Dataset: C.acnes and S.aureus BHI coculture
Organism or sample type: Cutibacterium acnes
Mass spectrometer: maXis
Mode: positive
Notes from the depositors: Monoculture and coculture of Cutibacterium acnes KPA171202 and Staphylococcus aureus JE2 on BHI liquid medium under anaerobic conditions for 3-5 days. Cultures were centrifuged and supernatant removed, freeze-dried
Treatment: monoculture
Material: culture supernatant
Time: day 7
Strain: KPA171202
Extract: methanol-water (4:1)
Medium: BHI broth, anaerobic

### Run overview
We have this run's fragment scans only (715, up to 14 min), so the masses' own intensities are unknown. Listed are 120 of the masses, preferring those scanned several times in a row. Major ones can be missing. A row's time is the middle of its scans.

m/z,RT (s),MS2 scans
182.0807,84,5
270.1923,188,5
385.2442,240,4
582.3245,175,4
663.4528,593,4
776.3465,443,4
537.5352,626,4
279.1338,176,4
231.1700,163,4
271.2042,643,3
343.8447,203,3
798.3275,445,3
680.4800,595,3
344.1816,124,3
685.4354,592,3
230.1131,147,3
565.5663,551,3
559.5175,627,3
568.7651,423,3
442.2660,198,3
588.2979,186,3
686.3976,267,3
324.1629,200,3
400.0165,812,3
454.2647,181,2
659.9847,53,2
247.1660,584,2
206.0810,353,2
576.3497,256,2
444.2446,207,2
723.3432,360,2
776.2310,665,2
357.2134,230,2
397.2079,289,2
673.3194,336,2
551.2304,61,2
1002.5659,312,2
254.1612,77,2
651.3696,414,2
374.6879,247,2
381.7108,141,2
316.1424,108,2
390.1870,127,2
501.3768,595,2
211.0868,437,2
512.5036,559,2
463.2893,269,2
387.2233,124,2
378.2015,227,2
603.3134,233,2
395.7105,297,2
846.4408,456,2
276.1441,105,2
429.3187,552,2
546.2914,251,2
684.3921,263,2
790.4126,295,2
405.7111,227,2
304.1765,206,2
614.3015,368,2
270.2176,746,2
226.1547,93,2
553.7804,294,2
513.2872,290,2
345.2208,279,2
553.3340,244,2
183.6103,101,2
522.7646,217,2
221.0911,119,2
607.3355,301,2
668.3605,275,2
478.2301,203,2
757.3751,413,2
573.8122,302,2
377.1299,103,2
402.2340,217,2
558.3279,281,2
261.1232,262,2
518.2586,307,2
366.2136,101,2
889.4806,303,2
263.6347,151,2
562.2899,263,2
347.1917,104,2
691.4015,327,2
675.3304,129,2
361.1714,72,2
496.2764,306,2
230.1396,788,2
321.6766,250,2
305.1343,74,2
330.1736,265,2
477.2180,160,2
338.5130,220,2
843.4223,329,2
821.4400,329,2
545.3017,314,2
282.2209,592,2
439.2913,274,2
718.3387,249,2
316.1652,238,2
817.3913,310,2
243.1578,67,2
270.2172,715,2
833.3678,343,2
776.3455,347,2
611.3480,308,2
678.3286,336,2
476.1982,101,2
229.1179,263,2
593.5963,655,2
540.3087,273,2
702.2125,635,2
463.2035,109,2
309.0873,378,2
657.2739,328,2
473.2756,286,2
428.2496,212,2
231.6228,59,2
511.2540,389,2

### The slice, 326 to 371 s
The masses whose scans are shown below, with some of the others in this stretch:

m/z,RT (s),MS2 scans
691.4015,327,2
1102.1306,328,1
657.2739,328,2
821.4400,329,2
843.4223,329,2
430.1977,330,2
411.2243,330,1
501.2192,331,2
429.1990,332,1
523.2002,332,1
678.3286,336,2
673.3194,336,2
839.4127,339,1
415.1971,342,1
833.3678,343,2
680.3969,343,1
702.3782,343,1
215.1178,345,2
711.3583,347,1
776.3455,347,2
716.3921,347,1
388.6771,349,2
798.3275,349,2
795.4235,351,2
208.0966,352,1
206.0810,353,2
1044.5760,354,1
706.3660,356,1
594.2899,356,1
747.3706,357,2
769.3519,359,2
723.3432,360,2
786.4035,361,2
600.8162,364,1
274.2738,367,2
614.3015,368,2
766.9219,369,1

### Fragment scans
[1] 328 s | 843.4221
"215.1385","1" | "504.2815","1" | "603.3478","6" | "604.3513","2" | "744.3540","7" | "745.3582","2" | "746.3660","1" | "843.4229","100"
C38H60N8NaO12+; most likely C38H60N8O12 as [M+Na]+. No structure assigned. This ion alone may not settle the call.
Assigned peaks: 215.1385 C10H19N2O3+; 744.3540 C35H50N7O11+; 843.4229 C38H60N8NaO12+ (precursor)

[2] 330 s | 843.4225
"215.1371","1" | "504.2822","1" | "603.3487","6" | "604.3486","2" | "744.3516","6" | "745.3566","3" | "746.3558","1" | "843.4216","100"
C38H60N8NaO12+; most likely C38H60N8O12 as [M+Na]+. No structure assigned. This ion alone may not settle the call.
Assigned peaks: 215.1371 C10H19N2O3+; 843.4216 C38H60N8NaO12+ (precursor)

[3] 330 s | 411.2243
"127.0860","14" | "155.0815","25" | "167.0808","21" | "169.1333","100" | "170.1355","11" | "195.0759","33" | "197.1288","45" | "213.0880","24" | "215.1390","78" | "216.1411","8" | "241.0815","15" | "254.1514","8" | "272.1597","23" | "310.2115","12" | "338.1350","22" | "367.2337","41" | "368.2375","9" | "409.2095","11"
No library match. No confident formula. Mass differences fit CO2 to 367.2337. Fragments with one fitting formula: 169.1333 C9H17N2O+, 167.0808 C8H11N2O2+, 127.0860 C6H11N2O+.

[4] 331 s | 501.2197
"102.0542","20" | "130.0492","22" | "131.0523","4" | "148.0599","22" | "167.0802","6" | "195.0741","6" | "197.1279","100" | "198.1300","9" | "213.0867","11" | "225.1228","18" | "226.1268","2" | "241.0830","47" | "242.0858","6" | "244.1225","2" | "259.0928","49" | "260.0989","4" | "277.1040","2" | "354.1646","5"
C21H33N4O10+; most likely C21H32N4O10 as [M+H]+. No structure assigned.
Assigned peaks: 102.0542 C4H8NO2+; 130.0492 C5H8NO3+; 148.0599 C5H10NO4+; 167.0802 C8H11N2O2+; 197.1279 C10H17N2O2+; 213.0867 C9H13N2O4+; 225.1228 C11H17N2O3+; 241.0830 C13H11N3O2+•; 259.0928 C13H13N3O3+•; 354.1646 C16H24N3O6+
Possible structures for C21H32N4O10 [M+H]+ (probability): CC(C)CC(NC(=O)C1CCC(=O)N1)C(=O)NC(CCC(=O)O)C(=O)NC(CCC(=O)O)C(=O)O (in silico) 0.08; CCC(C)C(NC(=O)C1CCC(=O)N1)C(=O)NC(CCC(=O)O)C(=O)NC(CCC(=O)O)C(=O)O (in silico) 0.07; not listed 0.85

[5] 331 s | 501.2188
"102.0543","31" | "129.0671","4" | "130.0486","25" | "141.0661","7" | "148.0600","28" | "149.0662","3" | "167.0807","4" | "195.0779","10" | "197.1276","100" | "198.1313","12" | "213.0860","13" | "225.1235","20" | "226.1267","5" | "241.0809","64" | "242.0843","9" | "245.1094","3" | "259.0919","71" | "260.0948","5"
C21H33N4O10+; most likely C21H32N4O10 as [M+H]+. No structure assigned.
Assigned peaks: 102.0543 C4H8NO2+; 130.0486 C5H8NO3+; 141.0661 C6H9N2O2+; 148.0600 C5H10NO4+; 167.0807 C8H11N2O2+; 195.0779 C12H9N3+•; 197.1276 C10H17N2O2+; 213.0860 C9H13N2O4+; 241.0809 C10H13N2O5+; 259.0919 C10H15N2O6+
Possible structures for C21H32N4O10 [M+H]+ (probability): CC(C)CC(NC(=O)C1CCC(=O)N1)C(=O)NC(CCC(=O)O)C(=O)NC(CCC(=O)O)C(=O)O (in silico) 0.08; CCC(C)C(NC(=O)C1CCC(=O)N1)C(=O)NC(CCC(=O)O)C(=O)NC(CCC(=O)O)C(=O)O (in silico) 0.07; not listed 0.85

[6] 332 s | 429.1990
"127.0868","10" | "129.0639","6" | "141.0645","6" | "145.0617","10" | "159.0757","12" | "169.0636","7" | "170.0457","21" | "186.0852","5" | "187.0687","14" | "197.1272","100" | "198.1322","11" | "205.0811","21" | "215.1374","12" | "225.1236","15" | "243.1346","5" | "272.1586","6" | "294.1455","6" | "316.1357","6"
Ion formula probably C18H29N4O8+.
Assigned peaks: 127.0868 C6H11N2O+; 141.0645 C6H9N2O2+; 159.0757 C6H11N2O3+; 169.0636 C12H9O+; 197.1272 C10H17N2O2+; 205.0811 C7H13N2O5+; 215.1374 C10H19N2O3+; 272.1586 C12H22N3O4+

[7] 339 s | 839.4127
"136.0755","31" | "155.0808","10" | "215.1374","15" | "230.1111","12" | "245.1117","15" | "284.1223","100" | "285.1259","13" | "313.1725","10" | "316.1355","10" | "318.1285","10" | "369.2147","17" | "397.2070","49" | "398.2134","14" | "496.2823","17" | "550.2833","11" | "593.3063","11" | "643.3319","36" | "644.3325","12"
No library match. No confident formula. Fragments with one fitting formula: 155.0808 C7H11N2O2+, 136.0755 C8H10NO+. Often a marker: 136.0755 (tyrosine immonium); isomers are possible.

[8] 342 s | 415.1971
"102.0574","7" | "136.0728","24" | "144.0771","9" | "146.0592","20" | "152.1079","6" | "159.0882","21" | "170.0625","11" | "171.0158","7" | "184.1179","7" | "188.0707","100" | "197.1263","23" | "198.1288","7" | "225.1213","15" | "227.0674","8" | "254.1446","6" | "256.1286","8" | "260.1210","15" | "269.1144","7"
Ion formula probably C21H27N4O5+.
Assigned peaks: 146.0592 C9H8NO+; 188.0707 C11H10NO2+; 225.1213 C11H17N2O3+; 256.1286 C11H18N3O4+

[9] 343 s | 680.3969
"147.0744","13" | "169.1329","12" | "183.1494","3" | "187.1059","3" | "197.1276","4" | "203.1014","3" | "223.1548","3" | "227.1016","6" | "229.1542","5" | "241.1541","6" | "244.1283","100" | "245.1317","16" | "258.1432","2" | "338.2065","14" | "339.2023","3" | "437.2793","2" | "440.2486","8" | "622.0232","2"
C32H54N7O9+; most likely C32H53N7O9 as [M+H]+. No structure assigned.
Assigned peaks: 169.1329 C9H17N2O+; 227.1016 C10H15N2O4+; 229.1542 C11H21N2O3+; 241.1541 C12H21N2O3+; 440.2486 C20H34N5O6+

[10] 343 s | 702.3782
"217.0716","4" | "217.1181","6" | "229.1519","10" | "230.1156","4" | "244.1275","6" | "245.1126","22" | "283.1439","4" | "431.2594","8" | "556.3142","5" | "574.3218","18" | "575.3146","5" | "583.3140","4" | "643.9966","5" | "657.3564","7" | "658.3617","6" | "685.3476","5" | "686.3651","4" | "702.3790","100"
Comes out with scan 9, and the two masses fit one molecule, C32H53N7O9, as [M+H]+ there and [M+Na]+ here. So this ion is probably C32H53N7NaO9+.
Assigned peaks: 217.0716 C10H9N4O2+; 229.1519 C9H22N2NaO3+; 230.1156 C14H16NO2+; 574.3218 C29H44N5O7+; 583.3140 C25H46N5NaO9+•; 657.3564 C31H50N6NaO8+; 658.3617 C31H51N6NaO8+•; 685.3476 C32H50N6NaO9+; 702.3790 C32H53N7NaO9+ (precursor)

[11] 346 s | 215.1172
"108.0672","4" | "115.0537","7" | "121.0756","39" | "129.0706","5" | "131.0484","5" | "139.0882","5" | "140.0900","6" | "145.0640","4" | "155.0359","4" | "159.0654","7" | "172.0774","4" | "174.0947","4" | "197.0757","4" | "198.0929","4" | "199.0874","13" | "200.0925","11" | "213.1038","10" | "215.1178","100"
Ion formula C13H15N2O+; adduct and structure open. This scan alone may not settle the call.

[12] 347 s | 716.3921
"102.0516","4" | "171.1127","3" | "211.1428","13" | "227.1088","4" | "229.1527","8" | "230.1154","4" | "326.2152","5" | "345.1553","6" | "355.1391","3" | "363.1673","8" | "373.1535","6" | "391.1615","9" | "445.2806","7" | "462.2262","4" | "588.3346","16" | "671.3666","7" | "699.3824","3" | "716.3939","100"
Ion formula probably C33H55N7NaO9+. This ion alone may not settle the call.
Assigned peaks: 211.1428 C11H19N2O2+; 229.1527 C11H21N2O3+; 230.1154 C12H14N4O+•; 462.2262 C15H33N7NaO8+; 716.3939 C33H55N7NaO9+ (precursor)

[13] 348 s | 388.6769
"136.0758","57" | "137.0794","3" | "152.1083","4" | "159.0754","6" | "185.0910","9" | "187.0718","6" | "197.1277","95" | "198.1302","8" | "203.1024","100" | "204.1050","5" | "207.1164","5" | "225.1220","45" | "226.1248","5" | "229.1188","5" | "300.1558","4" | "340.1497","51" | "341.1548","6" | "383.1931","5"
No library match. No confident formula. Fragments with one fitting formula: 159.0754 C6H11N2O3+, 136.0758 C8H10NO+. Often a marker: 136.0758 (tyrosine immonium); isomers are possible.

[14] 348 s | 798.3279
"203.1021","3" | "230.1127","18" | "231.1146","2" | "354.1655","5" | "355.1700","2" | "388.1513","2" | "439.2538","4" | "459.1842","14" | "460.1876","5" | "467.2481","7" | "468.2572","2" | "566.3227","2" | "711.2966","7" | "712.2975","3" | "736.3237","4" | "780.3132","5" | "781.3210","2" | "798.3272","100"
Ion formula probably C35H49N7NaO13+.
Assigned peaks: 230.1127 C9H16N3O4+; 711.2966 C34H43N6O11+; 736.3237 C34H47N7NaO10+; 780.3132 C35H47N7NaO12+; 781.3210 C35H48N7NaO12+•; 798.3272 C35H49N7NaO13+ (precursor)

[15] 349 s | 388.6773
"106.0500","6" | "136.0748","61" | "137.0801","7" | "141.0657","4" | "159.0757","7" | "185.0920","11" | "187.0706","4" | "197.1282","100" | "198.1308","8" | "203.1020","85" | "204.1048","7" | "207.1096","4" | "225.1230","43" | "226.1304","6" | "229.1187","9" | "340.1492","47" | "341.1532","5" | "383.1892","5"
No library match. No confident formula. Fragments with one fitting formula: 159.0757 C6H11N2O3+, 106.0500 C3H8NO3+.

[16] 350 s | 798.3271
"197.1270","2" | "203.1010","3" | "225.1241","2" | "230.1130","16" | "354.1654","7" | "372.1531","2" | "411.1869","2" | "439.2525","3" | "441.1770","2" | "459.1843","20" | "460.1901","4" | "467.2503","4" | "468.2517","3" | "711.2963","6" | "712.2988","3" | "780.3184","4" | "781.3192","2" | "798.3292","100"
Ion formula probably C35H49N7NaO13+.
Assigned peaks: 197.1270 C10H17N2O2+; 225.1241 C14H18NaO+; 711.2963 C34H43N6O11+; 798.3292 C35H49N7NaO13+ (precursor)

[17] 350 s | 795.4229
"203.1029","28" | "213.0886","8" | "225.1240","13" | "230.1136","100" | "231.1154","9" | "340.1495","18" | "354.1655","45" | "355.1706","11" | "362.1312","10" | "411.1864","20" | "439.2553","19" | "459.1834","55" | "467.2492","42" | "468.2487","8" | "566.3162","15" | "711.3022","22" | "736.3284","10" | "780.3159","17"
C36H59N8O12+; most likely C36H58N8O12 as [M+H]+. No structure assigned. This scan alone may not settle the call.
Assigned peaks: 203.1029 C9H11N6+; 225.1240 C14H15N3+•; 230.1136 C10H12N7+

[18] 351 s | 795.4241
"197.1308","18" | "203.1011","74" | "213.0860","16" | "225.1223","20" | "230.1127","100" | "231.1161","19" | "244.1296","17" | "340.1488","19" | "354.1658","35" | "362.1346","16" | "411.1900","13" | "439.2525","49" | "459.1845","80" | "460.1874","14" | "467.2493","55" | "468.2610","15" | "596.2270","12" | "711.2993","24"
C36H59N8O12+; most likely C36H58N8O12 as [M+H]+. No structure assigned. This scan alone may not settle the call.
Assigned peaks: 197.1308 C15H17+; 203.1011 C8H15N2O4+; 213.0860 C9H13N2O4+; 225.1223 C11H17N2O3+; 230.1127 C9H16N3O4+; 244.1296 C11H14N7+; 596.2270 C24H34N7O11+

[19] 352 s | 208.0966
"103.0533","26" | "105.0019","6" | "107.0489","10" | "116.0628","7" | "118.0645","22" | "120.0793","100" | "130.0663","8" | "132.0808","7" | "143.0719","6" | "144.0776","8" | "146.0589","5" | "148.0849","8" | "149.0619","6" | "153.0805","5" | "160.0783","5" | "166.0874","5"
C11H14NO3+; most likely C11H13NO3 as [M+H]+. No structure assigned. This scan alone may not settle the call.
Assigned peaks: 103.0533 C8H7+; 107.0489 C7H7O+; 118.0645 C8H8N+; 120.0793 C8H10N+; 132.0808 C9H10N+; 146.0589 C9H8NO+

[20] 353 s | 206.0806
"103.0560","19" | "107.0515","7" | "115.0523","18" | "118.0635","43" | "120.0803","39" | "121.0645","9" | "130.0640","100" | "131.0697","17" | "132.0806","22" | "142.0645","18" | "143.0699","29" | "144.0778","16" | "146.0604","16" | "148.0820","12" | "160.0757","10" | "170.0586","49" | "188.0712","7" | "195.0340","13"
[M+H]+ of C11H11NO3, probably Indolelactic acid, O=C(O)C(O)Cc1c[nH]c2ccccc12.
Assigned peaks: 120.0803 C8H10N+; 121.0645 C8H9O+; 130.0640 C9H8N+ indolylmethyl (quinolinium); 132.0806 C9H10N+ from *Cc1c[nH]c2ccccc12; 142.0645 C10H8N+; 160.0757 C10H10NO+; 170.0586 C11H8NO+
Possible structures for C11H11NO3 [M+H]+ (probability): Indolelactic acid, O=C(O)C(O)Cc1c[nH]c2ccccc12 0.86; not listed 0.14

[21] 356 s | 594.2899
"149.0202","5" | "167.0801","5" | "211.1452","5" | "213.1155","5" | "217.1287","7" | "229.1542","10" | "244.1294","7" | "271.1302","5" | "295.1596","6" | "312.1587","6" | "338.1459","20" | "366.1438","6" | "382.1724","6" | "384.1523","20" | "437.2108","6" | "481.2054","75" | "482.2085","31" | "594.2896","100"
Ion formula probably C29H41N5NaO7+. This scan alone may not settle the call.
Assigned peaks: 149.0202 C6H6NaO3+; 167.0801 C8H11N2O2+; 217.1287 C8H17N4O3+; 244.1294 C13H19NNaO2+; 295.1596 C10H23N4O6+; 312.1587 C19H22NO3+; 366.1438 C20H20N3O4+; 382.1724 C19H25N3NaO4+; 594.2896 C29H41N5NaO7+ (precursor)

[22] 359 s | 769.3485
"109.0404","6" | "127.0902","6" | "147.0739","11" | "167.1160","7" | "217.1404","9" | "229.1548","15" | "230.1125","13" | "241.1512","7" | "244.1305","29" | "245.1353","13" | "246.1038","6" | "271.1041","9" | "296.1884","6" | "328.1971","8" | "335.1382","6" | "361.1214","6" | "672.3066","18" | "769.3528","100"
C39H50N6NaO9+; most likely C39H50N6O9 as [M+Na]+. No structure assigned. This ion alone may not settle the call.
Assigned peaks: 167.1160 C7H13N5+•; 229.1548 C14H22NaO+; 230.1125 C9H16N3O4+; 241.1512 C10H22N2NaO3+; 271.1041 C13H16N2NaO3+; 769.3528 C39H50N6NaO9+ (precursor)

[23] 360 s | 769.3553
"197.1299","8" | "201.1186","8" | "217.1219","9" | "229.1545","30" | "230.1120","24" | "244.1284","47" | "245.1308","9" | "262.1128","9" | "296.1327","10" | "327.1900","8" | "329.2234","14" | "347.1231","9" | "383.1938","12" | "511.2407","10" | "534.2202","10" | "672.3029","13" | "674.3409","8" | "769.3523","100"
Ion formula probably C39H50N6NaO9+. This ion alone may not settle the call.
Assigned peaks: 217.1219 C14H17O2+; 230.1120 C9H16N3O4+; 244.1284 C10H18N3O4+; 262.1128 C8H16N5O5+; 769.3523 C39H50N6NaO9+ (precursor)

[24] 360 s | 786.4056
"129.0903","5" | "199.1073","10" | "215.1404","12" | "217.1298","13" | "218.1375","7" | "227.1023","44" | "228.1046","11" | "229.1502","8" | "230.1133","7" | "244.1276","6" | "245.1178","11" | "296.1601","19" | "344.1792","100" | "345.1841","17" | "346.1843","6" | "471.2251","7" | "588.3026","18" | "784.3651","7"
C38H56N7O11+; most likely C38H55N7O11 as [M+H]+. No structure assigned.
Assigned peaks: 129.0903 C7H13O2+; 199.1073 C9H15N2O3+; 215.1404 C13H17N3+•; 218.1375 C10H20NO4+; 244.1276 C10H18N3O4+; 245.1178 C18H15N+•; 344.1792 C15H26N3O6+; 471.2251 C29H31N2O4+

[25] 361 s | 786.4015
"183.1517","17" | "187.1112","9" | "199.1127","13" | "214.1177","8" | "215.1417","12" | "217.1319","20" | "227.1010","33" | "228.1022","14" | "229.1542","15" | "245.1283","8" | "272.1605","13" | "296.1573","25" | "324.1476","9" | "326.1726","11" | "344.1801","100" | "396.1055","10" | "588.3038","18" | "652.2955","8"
C38H56N7O11+; most likely C38H55N7O11 as [M+H]+. No structure assigned. This scan alone may not settle the call.
Assigned peaks: 187.1112 C13H15O+; 214.1177 C9H16N3O3+; 215.1417 C15H19O+; 217.1319 C13H17N2O+; 227.1010 C10H15N2O4+; 229.1542 C11H21N2O3+; 245.1283 C14H17N2O2+; 324.1476 C22H18N3+; 326.1726 C20H24NO3+; 588.3038 C34H42N3O6+; 652.2955 C33H42N5O9+

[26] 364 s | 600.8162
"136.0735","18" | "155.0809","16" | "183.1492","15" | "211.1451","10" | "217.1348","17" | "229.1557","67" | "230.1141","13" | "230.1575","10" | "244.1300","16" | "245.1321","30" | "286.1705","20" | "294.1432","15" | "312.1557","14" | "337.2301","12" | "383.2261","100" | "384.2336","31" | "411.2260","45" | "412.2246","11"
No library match. No confident formula. Fragments with one fitting formula: 155.0809 C7H11N2O2+.

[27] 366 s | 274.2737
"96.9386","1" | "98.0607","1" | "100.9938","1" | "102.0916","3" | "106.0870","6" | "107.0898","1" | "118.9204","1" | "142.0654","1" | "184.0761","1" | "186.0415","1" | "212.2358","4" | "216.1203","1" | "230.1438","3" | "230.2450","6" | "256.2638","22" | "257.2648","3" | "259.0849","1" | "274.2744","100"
Ion formula C16H36NO2+; adduct and structure open. This scan alone may not settle the call.

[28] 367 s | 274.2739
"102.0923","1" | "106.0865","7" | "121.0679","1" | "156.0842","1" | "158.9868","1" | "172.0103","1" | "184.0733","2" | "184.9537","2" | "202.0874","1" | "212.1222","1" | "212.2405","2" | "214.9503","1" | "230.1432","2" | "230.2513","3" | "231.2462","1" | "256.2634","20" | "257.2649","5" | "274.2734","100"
C16H36NO2+; most likely C16H35NO2 as [M+H]+. No structure assigned. This scan alone may not settle the call.
Assigned peaks: 106.0865 C4H12NO2+; 256.2634 C16H34NO+; 274.2734 C16H36NO2+ (precursor)
Possible structures (probability): Palmitic acid, CCCCCCCCCCCCCCCC(=O)O as [M+NH4]+ 0.14; Lauryldiethanolamine, CCCCCCCCCCCCN(CCO)CCO as [M+H]+ 0.06; not listed 0.80

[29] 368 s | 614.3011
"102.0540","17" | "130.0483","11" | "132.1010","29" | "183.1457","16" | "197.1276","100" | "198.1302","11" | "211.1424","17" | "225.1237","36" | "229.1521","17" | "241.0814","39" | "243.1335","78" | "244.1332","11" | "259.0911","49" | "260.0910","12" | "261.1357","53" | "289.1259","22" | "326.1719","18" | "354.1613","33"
Ion formula probably C27H44N5O11+. This scan alone may not settle the call.
Assigned peaks: 102.0540 C4H8NO2+; 132.1010 C6H14NO2+; 197.1276 C10H17N2O2+; 211.1424 C11H19N2O2+; 241.0814 C10H13N2O5+; 243.1335 C11H19N2O4+; 244.1332 C15H18NO2+; 259.0911 C10H15N2O6+; 261.1357 C15H19NO3+•; 289.1259 C13H21O7+; 354.1613 C11H24N5O8+

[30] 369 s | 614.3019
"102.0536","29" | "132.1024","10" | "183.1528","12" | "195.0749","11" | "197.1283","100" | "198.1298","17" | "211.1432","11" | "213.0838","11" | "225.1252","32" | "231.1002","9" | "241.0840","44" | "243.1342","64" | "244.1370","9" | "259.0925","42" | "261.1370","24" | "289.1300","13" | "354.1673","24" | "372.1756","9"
Ion formula probably C27H44N5O11+. This scan alone may not settle the call.
Assigned peaks: 195.0749 C9H11N2O3+; 197.1283 C10H17N2O2+; 211.1432 C11H19N2O2+; 225.1252 C14H15N3+•; 231.1002 C14H15O3+; 241.0840 C15H13O3+; 259.0925 C10H15N2O6+; 261.1370 C18H17N2+; 354.1673 C18H26O7+•; 372.1756 C16H26N3O7+

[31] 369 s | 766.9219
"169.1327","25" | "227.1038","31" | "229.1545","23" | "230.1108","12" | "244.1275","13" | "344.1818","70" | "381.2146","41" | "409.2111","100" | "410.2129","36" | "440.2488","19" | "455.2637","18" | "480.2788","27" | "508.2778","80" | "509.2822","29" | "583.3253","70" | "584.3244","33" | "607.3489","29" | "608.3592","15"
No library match. No confident formula. Fragments with one fitting formula: 169.1327 C9H17N2O+.

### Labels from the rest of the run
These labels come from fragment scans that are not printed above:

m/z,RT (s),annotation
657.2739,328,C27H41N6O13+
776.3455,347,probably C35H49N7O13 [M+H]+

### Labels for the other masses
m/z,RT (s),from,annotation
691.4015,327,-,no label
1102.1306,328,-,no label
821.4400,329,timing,probably [M+H]+ of the molecule that gives 843.4223 (C38H60N8O12)
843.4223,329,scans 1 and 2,probably C38H60N8O12 [M+Na]+
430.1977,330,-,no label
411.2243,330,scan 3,no label
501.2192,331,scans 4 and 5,probably C21H32N4O10 [M+H]+
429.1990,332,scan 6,tentatively C18H29N4O8+
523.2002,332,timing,probably [M+Na]+ of the molecule that gives 501.2192 (C21H32N4O10)
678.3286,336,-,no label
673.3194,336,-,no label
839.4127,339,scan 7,no label
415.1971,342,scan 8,tentatively C21H27N4O5+
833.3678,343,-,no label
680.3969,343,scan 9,probably C32H53N7O9 [M+H]+
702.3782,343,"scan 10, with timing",probably [M+Na]+ of the molecule that gives 680.3969 (C32H53N7O9)
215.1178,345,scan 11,probably C13H15N2O+
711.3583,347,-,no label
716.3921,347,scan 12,tentatively C33H55N7NaO9+
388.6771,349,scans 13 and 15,no label
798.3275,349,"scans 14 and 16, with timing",probably [M+Na]+ of the molecule that gives 776.3455 (C35H49N7O13)
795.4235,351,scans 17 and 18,probably C36H58N8O12 [M+H]+
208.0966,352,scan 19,probably C11H13NO3 [M+H]+
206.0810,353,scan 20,"likely Indolelactic acid, C11H11NO3 [M+H]+"
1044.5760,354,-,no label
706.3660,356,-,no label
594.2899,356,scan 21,tentatively C29H41N5NaO7+
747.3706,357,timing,probably [M+H]+ of the molecule that gives 769.3519 (C39H50N6O9)
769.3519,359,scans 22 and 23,probably C39H50N6O9 [M+Na]+
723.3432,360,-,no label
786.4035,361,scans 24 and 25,probably C38H55N7O11 [M+H]+
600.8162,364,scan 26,no label
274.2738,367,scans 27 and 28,probably C16H35NO2 [M+H]+
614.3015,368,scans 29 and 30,tentatively C27H44N5O11+
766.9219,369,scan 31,no label

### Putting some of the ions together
- At 329 s, 2 masses probably come from one molecule, C38H60N8O12: 843.4223 [M+Na]+ and 821.4400 [M+H]+.
- At 331 s, 2 masses probably come from one molecule, C21H32N4O10: 501.2192 [M+H]+ and 523.2002 [M+Na]+.
- At 343 s, 2 masses probably come from one molecule, C32H53N7O9: 680.3969 [M+H]+ and 702.3782 [M+Na]+.
- At 347 s, 2 masses probably come from one molecule, C35H49N7O13: 776.3455 [M+H]+ and 798.3275 [M+Na]+.
- At 359 s, 2 masses probably come from one molecule, C39H50N6O9: 769.3519 [M+Na]+ and 747.3706 [M+H]+.